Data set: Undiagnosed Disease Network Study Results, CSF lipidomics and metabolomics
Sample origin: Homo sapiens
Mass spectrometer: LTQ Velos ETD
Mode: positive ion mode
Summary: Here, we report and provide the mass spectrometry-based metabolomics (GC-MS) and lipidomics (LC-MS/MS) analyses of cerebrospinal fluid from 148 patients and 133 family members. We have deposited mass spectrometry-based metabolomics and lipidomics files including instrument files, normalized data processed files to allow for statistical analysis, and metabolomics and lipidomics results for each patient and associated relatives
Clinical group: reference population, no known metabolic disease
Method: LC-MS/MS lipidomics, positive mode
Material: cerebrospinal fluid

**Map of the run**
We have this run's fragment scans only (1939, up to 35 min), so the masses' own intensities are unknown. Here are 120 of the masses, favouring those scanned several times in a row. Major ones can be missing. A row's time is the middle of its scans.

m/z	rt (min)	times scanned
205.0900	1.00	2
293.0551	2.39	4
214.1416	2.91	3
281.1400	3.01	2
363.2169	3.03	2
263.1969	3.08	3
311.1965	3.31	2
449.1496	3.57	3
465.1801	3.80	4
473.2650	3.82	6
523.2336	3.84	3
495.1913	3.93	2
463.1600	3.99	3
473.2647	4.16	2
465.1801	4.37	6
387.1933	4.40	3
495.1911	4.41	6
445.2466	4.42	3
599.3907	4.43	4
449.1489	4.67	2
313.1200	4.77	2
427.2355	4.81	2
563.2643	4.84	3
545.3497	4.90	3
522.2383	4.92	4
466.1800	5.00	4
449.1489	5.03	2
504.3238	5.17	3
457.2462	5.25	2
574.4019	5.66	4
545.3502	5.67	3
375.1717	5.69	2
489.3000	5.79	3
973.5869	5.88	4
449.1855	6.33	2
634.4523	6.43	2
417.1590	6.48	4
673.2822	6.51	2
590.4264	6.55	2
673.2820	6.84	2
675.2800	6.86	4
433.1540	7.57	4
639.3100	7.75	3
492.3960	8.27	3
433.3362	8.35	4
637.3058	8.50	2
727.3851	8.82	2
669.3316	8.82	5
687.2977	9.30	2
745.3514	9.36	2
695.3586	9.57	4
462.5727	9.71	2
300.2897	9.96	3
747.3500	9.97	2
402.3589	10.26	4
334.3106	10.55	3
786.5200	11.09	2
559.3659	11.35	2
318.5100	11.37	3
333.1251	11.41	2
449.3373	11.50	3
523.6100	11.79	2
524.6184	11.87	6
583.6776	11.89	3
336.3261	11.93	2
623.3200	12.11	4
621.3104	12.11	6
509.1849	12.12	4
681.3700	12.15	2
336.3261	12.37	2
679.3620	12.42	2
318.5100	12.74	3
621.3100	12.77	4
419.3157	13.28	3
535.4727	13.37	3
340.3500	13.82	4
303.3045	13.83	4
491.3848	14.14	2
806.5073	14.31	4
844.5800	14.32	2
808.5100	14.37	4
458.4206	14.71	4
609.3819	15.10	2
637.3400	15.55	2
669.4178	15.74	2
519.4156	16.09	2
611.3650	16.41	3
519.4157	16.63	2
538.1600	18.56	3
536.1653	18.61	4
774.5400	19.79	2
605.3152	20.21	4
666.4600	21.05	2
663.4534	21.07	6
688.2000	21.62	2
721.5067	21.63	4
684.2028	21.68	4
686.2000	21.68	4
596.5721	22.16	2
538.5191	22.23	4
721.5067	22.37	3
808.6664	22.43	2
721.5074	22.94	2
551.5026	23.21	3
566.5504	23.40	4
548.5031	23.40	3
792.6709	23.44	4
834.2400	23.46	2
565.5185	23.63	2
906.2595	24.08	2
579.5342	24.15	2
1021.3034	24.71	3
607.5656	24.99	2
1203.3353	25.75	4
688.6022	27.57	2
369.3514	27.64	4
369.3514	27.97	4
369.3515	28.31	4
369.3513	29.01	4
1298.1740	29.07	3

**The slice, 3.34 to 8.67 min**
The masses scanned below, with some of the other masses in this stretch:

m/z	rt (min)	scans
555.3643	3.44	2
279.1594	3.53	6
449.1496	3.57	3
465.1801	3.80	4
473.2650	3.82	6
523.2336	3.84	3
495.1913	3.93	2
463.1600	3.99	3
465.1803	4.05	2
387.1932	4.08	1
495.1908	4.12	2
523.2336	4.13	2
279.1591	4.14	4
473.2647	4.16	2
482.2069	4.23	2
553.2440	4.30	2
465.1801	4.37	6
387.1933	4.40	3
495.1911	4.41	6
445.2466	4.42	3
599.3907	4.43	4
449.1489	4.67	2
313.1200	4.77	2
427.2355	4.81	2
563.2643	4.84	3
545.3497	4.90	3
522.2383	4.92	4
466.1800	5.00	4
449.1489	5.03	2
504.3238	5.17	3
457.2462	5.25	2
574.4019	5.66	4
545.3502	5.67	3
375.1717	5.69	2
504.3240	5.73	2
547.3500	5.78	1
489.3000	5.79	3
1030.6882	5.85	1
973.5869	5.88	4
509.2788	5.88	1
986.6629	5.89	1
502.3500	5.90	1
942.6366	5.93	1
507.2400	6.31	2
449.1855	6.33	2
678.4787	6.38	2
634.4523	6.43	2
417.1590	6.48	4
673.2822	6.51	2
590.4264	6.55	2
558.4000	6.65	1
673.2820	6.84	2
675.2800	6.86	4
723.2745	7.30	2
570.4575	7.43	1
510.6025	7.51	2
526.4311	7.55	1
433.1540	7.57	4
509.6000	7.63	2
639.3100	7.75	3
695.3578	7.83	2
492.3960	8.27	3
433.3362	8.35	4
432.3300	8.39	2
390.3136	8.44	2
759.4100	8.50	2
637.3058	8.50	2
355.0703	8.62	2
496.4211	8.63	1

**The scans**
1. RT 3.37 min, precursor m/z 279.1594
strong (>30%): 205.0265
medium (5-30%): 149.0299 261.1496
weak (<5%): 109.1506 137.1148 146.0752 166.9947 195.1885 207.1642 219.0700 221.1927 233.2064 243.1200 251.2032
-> Composition C16H23O4+; not identified further. This scan alone may not settle the call. Some main peaks are unassigned, so the spectrum may be mixed.

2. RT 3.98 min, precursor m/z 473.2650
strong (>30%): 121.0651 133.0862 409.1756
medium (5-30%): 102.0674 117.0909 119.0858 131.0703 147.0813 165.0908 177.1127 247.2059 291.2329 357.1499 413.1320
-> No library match. Formula: undetermined. Low-mass fragments fit 133.0862 C6H13O3+, 131.0703 C6H11O3+, 121.0651 C8H9O+, 119.0858 C9H11+, 117.0909 C6H13O2+.

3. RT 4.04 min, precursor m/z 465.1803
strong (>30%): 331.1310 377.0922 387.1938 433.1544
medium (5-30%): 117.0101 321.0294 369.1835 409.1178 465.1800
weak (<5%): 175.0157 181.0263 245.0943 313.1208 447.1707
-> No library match. Formula candidates: C20H35O8P2+, score 0.62. If right, neutral C20H34O8P2, [M+H]+. If C20H35O8P2+: assigned product ions: 447.1707 C20H33O7P2+, 433.1544 C19H31O7P2+, 409.1178 C16H27O8P2+, 377.0922 C15H23O7P2+, 369.1835 C19H30O5P+, 321.0294 C11H15O7P2+, 313.1208 C15H22O5P+, 181.0263 C5H10O5P+. Losses from the precursor: CH4O to 433.1544, C4H8 to 409.1178.

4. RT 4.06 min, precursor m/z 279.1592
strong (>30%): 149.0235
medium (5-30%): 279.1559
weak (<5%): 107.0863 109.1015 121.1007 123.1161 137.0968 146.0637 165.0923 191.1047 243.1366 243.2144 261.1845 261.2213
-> [M+H]+ of C16H22O4; a weak lead is Dibutyl phthalate, CCCCOC(=O)c1ccccc1C(=O)OCCCC or something close to it. Likely class: Benzene and substituted derivatives.
Fragment ions:
149.0235 C8H5O3+

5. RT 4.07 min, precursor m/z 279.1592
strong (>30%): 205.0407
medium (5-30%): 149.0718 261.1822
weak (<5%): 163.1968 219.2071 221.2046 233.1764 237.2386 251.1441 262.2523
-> Composition C16H23O4+; not identified further. This scan alone may not settle the call. Some main peaks are unassigned, so the spectrum may be mixed.

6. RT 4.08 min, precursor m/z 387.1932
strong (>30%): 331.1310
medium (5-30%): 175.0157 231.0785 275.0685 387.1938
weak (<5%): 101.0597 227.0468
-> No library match. Formula candidates: C19H32O6P+, score 0.55; C24H28NaO3+, score 0.08. If C19H32O6P+: fragment formulas: 331.1310 C15H24O6P+, 275.0685 C11H16O6P+, 231.0785 C10H16O4P+, 175.0157 C6H8O4P+. Losses from the precursor: C4H8 to 331.1310.

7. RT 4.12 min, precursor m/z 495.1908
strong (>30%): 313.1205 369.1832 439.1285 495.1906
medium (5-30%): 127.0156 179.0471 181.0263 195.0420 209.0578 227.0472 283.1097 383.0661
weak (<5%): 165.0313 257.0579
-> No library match. Formula candidates: C21H37O9P2+, score 0.82. If right, neutral C21H36O9P2, [M+H]+. If C21H37O9P2+: fragment formulas: 439.1285 C17H29O9P2+, 383.0661 C13H21O9P2+, 369.1832 C19H30O5P+, 313.1205 C15H22O5P+, 283.1097 C14H20O4P+, 227.0472 C10H12O4P+, 209.0578 C7H14O5P+, 195.0420 C6H12O5P+, 181.0263 C5H10O5P+, 179.0471 C6H12O4P+, 127.0156 C2H8O4P+. Losses from the precursor: C4H8 to 439.1285.

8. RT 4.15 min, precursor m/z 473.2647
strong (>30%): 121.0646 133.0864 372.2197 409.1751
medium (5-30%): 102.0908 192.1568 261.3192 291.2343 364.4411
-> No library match. Formula: undetermined. Low-mass fragments fit 133.0864 C6H13O3+, 121.0646 C8H9O+.

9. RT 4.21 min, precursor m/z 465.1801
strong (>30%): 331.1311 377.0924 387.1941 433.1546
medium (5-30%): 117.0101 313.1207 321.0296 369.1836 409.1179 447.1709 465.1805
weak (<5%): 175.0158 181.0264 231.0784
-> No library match. Formula candidates: C20H35O8P2+, score 0.63. If right, neutral C20H34O8P2, [M+H]+. If C20H35O8P2+: assigned product ions: 447.1709 C20H33O7P2+, 433.1546 C19H31O7P2+, 409.1179 C16H27O8P2+, 377.0924 C15H23O7P2+, 369.1836 C19H30O5P+, 321.0296 C11H15O7P2+, 313.1207 C15H22O5P+, 181.0264 C5H10O5P+. Losses from the precursor: CH4O to 433.1546, C4H8 to 409.1179.

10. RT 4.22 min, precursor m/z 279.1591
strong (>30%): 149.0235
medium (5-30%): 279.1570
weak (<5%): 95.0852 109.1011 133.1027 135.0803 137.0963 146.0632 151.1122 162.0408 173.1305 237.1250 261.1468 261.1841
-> Ion C16H23O4+, likely [M+H]+ of C16H22O4; structure open. This scan alone may not settle the call.
Possible structures for C16H22O4 [M+H]+ (probability):
Dibutyl phthalate, CCCCOC(=O)c1ccccc1C(=O)OCCCC: 0.18
Diisobutyl phthalate, CC(C)COC(=O)c1ccccc1C(=O)OCC(C)C: 0.05
bis(prop-1-ynyl) decanedioate, CC#COC(=O)CCCCCCCCC(=O)OC#CC: 0.03
something else: 0.74
Fragment ions:
279.1570 C16H23O4+ precursor
149.0235 C8H5O3+

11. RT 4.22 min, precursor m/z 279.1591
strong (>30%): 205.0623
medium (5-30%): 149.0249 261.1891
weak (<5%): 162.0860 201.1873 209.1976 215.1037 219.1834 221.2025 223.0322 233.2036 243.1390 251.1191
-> Tentative composition C16H23O4+. Some main peaks are unassigned, so the spectrum may be mixed.

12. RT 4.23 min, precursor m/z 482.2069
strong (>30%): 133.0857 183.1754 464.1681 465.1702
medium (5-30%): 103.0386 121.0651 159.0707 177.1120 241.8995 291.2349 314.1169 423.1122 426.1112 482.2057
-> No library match. Formula: undetermined. Low-mass fragments fit 121.0651 C8H9O+, 103.0386 C4H7O3+.

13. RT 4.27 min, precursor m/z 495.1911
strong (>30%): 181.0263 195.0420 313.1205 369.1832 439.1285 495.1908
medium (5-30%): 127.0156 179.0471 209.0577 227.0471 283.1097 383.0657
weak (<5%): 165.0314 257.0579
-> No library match. Formula candidates: C21H37O9P2+, score 0.82. If right, neutral C21H36O9P2, [M+H]+. If C21H37O9P2+: fragment formulas: 439.1285 C17H29O9P2+, 383.0657 C13H21O9P2+, 369.1832 C19H30O5P+, 313.1205 C15H22O5P+, 283.1097 C14H20O4P+, 227.0471 C10H12O4P+, 209.0577 C7H14O5P+, 195.0420 C6H12O5P+, 181.0263 C5H10O5P+, 179.0471 C6H12O4P+, 127.0156 C2H8O4P+. Losses from the precursor: C4H8 to 439.1285.

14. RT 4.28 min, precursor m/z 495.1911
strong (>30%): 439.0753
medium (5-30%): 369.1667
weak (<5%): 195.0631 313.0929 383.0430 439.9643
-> Tentative composition C25H28ClN6O3+. Some main peaks are unassigned, so the spectrum may be mixed.

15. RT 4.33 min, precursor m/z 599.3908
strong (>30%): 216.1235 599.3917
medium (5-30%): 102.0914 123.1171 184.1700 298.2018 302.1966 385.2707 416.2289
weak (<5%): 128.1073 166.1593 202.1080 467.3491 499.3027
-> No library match. Formula candidates: C31H55N2O9+, score 0.24. Low-mass fragments fit 166.1593 C11H20N+, 123.1171 C9H15+, 102.0914 C5H12NO+.

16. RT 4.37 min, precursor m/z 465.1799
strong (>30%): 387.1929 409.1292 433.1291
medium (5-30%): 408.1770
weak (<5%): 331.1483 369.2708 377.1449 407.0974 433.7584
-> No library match. Formula candidates: C21H29N4O6S+, score 0.33.

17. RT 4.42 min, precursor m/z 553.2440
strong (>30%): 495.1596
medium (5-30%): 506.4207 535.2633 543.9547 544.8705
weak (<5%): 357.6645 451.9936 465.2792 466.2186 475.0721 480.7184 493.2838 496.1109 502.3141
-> Tentative composition C32H33N4O5+. Some main peaks are unassigned, so the spectrum may be mixed.

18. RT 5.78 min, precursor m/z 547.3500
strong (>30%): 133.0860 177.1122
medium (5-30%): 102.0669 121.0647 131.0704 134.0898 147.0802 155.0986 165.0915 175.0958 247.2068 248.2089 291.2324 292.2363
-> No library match. Formula: undetermined. Low-mass fragments fit 165.0915 C10H13O2+, 133.0860 C6H13O3+, 131.0704 C6H11O3+, 121.0647 C8H9O+.

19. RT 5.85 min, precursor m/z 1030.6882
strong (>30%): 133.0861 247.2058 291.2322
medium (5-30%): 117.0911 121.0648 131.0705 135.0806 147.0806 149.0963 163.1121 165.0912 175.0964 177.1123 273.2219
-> [M+NH4]+ of C51H96O19; best candidate, uncertain: CCCCCCCCCc1ccc(OCCOCCOCCOCCOCCOCCOCCOCCOCCOCCOCCOCCOCCOCCOCCOCCOCCOCCO)cc1.
Possible structures for C51H96O19 [M+NH4]+ (probability):
CCCCCCCCCc1ccc(OCCOCCOCCOCCOCCOCCOCCOCCOCCOCCOCCOCCOCCOCCOCCOCCOCCOCCO)cc1: 0.68
something else: 0.32
Fragment ions:
291.2322 C19H31O2+
273.2219 C19H29O+
247.2058 C17H27O+
177.1123 C8H17O4+
175.0964 C8H15O4+
165.0912 C10H13O2+
163.1121 C11H15O+
149.0963 C10H13O+
147.0806 C10H11O+
135.0806 C9H11O+
133.0861 C6H13O3+
131.0705 C6H11O3+
121.0648 C8H9O+
117.0911 C6H13O2+

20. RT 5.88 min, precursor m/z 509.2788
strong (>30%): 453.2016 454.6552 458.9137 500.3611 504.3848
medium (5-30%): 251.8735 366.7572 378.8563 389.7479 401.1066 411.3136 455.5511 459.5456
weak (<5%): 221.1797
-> Composition C29H43NaO4P+; not identified further. This ion alone may not settle the call.

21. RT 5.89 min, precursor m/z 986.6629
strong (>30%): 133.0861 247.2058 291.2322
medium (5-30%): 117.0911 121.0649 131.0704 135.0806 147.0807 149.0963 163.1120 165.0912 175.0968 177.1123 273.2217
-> [M+NH4]+ of C49H92O18; best candidate, uncertain: CCCCCCCCCc1ccc(OCCOCCOCCOCCOCCOCCOCCOCCOCCOCCOCCOCCOCCOCCOCCOCCOCCO)cc1.
Possible structures for C49H92O18 [M+NH4]+ (probability):
CCCCCCCCCc1ccc(OCCOCCOCCOCCOCCOCCOCCOCCOCCOCCOCCOCCOCCOCCOCCOCCOCCO)cc1: 0.60
something else: 0.40
Fragment ions:
291.2322 C19H31O2+
273.2217 C19H29O+
247.2058 C17H27O+
177.1123 C8H17O4+
175.0968 C8H15O4+
165.0912 C10H13O2+
163.1120 C11H15O+
149.0963 C10H13O+
147.0807 C10H11O+
135.0806 C9H11O+
133.0861 C6H13O3+
131.0704 C6H11O3+
121.0649 C8H9O+
117.0911 C6H13O2+

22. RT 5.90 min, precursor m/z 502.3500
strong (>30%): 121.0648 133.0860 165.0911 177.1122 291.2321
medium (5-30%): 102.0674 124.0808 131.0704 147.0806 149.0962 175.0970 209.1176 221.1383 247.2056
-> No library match. Formula: undetermined. Low-mass fragments fit 149.0962 C10H13O+, 133.0860 C6H13O3+, 131.0704 C6H11O3+, 121.0648 C8H9O+.

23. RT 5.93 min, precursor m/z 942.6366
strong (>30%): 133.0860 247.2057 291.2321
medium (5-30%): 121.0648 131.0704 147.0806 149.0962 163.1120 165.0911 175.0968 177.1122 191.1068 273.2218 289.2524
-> [M+NH4]+ of C47H88O17; a weak lead is CCCCCCCCCc1ccc(OCCOCCOCCOCCOCCOCCOCCOCCOCCOCCOCCOCCOCCOCCOCCOCCO)cc1 or something close to it.
Possible structures for C47H88O17 [M+NH4]+ (probability):
CCCCCCCCCc1ccc(OCCOCCOCCOCCOCCOCCOCCOCCOCCOCCOCCOCCOCCOCCOCCOCCO)cc1: 0.19
CCCCCC(C)(CC)c1ccc(OCCOCCOCCOCCOCCOCCOCCOCCOCCOCCOCCOCCOCCOCCOCCOCCO)cc1: 0.05
CCCCCCC(C)(C)c1ccc(OCCOCCOCCOCCOCCOCCOCCOCCOCCOCCOCCOCCOCCOCCOCCOCCO)cc1: 0.04
CCCC(C)(CC(C)C)c1ccc(OCCOCCOCCOCCOCCOCCOCCOCCOCCOCCOCCOCCOCCOCCOCCOCCO)cc1: 0.03
something else: 0.69
Fragment ions:
291.2321 C19H31O2+
289.2524 C20H33O+
273.2218 C19H29O+
247.2057 C17H27O+
191.1068 C12H15O2+
177.1122 C8H17O4+
175.0968 C8H15O4+
165.0911 C10H13O2+
163.1120 C11H15O+
149.0962 C10H13O+
147.0806 C10H11O+
133.0860 C6H13O3+
131.0704 C6H11O3+
121.0648 C8H9O+

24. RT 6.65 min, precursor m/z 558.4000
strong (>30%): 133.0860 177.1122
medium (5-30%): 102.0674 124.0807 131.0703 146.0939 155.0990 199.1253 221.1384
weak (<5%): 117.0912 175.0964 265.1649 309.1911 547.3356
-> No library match. Formula candidates: C30H56NO8+, score 0.49. Low-mass fragments fit 133.0860 C6H13O3+, 131.0703 C6H11O3+.

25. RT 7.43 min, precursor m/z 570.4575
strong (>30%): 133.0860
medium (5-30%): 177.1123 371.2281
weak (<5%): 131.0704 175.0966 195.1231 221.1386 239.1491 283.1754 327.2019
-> Ion C29H64NO9+, likely [M+NH4]+ of C29H60O9; structure open. Likely class: Organooxygen compounds.
Possible structures for C29H60O9 [M+NH4]+ (probability):
CCCCCCCCCCCC(C)OCCOCCOCCOCCOCCOCCOCCOCCO: 0.27
CCCCCCCCCCCCCOCCOCCOCCOCCOCCOCCOCCOCCO: 0.18
something else: 0.55
Fragment ions:
371.2281 C16H35O9+
327.2019 C14H31O8+
177.1123 C8H17O4+
133.0860 C6H13O3+

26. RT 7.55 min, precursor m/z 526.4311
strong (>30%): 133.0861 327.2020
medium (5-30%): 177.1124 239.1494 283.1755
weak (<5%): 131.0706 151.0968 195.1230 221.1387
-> Ion C27H60NO8+, likely [M+NH4]+ of C27H56O8; structure open. Likely class: Organooxygen compounds.
Possible structures for C27H56O8 [M+NH4]+ (probability):
CCCCCCCCCCCCCOCCOCCOCCOCCOCCOCCOCCO: 0.17
CCCCCCCCCCCC(C)OCCOCCOCCOCCOCCOCCOCCO (in silico): 0.09
something else: 0.74
Fragment ions:
327.2020 C14H31O8+
283.1755 C12H27O7+
239.1494 C10H23O6+

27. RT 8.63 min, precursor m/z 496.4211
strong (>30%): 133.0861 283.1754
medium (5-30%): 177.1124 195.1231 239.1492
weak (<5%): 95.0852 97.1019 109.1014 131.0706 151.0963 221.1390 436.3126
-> Ion C26H58NO7+, likely [M+NH4]+ of C26H54O7; structure open.
Possible structures for C26H54O7 [M+NH4]+ (probability):
3,6,9,12,15,18-Hexaoxadotriacontan-1-ol, CCCCCCCCCCCCCCOCCOCCOCCOCCOCCOCCO: 0.43
CCCCCCCCCCCCC(C)OCCOCCOCCOCCOCCOCCO (in silico): 0.07
something else: 0.50
Fragment ions:
283.1754 C12H27O7+
239.1492 C10H23O6+
195.1231 C8H19O5+

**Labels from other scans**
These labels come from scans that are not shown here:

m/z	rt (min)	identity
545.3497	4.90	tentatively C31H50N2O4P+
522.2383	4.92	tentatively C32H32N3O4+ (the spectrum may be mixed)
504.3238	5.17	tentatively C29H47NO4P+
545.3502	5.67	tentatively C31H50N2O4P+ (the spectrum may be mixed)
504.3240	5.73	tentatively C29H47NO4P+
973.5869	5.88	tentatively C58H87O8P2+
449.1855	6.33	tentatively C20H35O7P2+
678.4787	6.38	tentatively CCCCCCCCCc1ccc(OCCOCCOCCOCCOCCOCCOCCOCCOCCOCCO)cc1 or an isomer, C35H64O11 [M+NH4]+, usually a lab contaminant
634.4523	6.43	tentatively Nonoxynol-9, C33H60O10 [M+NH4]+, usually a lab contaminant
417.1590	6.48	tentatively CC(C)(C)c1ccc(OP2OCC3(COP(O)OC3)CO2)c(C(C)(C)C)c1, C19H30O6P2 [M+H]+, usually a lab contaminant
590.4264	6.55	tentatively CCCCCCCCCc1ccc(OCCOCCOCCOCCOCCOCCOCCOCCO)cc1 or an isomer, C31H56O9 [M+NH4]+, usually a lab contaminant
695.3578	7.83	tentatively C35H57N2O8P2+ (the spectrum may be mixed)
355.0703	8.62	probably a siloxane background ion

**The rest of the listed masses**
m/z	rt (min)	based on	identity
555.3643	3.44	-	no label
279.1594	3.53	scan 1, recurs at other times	probably C16H23O4+ (the spectrum may be mixed) (perhaps background, or a peak's tail)
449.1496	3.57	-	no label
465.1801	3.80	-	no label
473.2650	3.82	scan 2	no label
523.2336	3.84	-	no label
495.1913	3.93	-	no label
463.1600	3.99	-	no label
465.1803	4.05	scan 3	no label
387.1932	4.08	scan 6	no label
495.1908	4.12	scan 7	no label
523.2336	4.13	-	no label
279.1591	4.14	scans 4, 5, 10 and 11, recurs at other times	tentatively Dibutyl phthalate or an isomer, C16H22O4 [M+H]+, usually a lab contaminant (perhaps background, or a peak's tail)
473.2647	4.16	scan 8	no label
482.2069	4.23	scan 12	no label
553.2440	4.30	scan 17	tentatively C32H33N4O5+ (the spectrum may be mixed)
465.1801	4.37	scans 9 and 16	no label
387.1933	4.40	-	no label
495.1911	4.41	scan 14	tentatively C25H28ClN6O3+ (the spectrum may be mixed)
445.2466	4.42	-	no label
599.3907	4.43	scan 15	no label
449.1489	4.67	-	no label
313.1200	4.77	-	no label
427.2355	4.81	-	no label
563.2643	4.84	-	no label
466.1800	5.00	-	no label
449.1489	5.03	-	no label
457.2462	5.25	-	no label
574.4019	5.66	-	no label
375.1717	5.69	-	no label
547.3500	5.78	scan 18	no label
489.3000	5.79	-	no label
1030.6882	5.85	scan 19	tentatively CCCCCCCCCc1ccc(OCCOCCOCCOCCOCCOCCOCCOCCOCCOCCOCCOCCOCCOCCOCCOCCOCCOCCO)cc1, C51H96O19 [M+NH4]+, usually a lab contaminant
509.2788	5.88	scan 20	probably C29H43NaO4P+
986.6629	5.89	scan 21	tentatively CCCCCCCCCc1ccc(OCCOCCOCCOCCOCCOCCOCCOCCOCCOCCOCCOCCOCCOCCOCCOCCOCCO)cc1, C49H92O18 [M+NH4]+, usually a lab contaminant
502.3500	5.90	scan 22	no label
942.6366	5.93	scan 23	tentatively CCCCCCCCCc1ccc(OCCOCCOCCOCCOCCOCCOCCOCCOCCOCCOCCOCCOCCOCCOCCOCCO)cc1 or an isomer, C47H88O17 [M+NH4]+, usually a lab contaminant
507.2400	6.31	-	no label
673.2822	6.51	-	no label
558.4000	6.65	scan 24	no label
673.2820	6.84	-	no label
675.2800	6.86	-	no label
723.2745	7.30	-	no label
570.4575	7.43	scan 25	probably C29H60O9 [M+NH4]+
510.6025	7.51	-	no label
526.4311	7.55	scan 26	probably C27H56O8 [M+NH4]+
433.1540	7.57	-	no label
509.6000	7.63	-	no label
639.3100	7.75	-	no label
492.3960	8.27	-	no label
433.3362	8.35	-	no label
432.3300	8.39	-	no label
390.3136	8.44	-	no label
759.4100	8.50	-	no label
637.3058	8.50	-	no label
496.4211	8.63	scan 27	probably C26H54O7 [M+NH4]+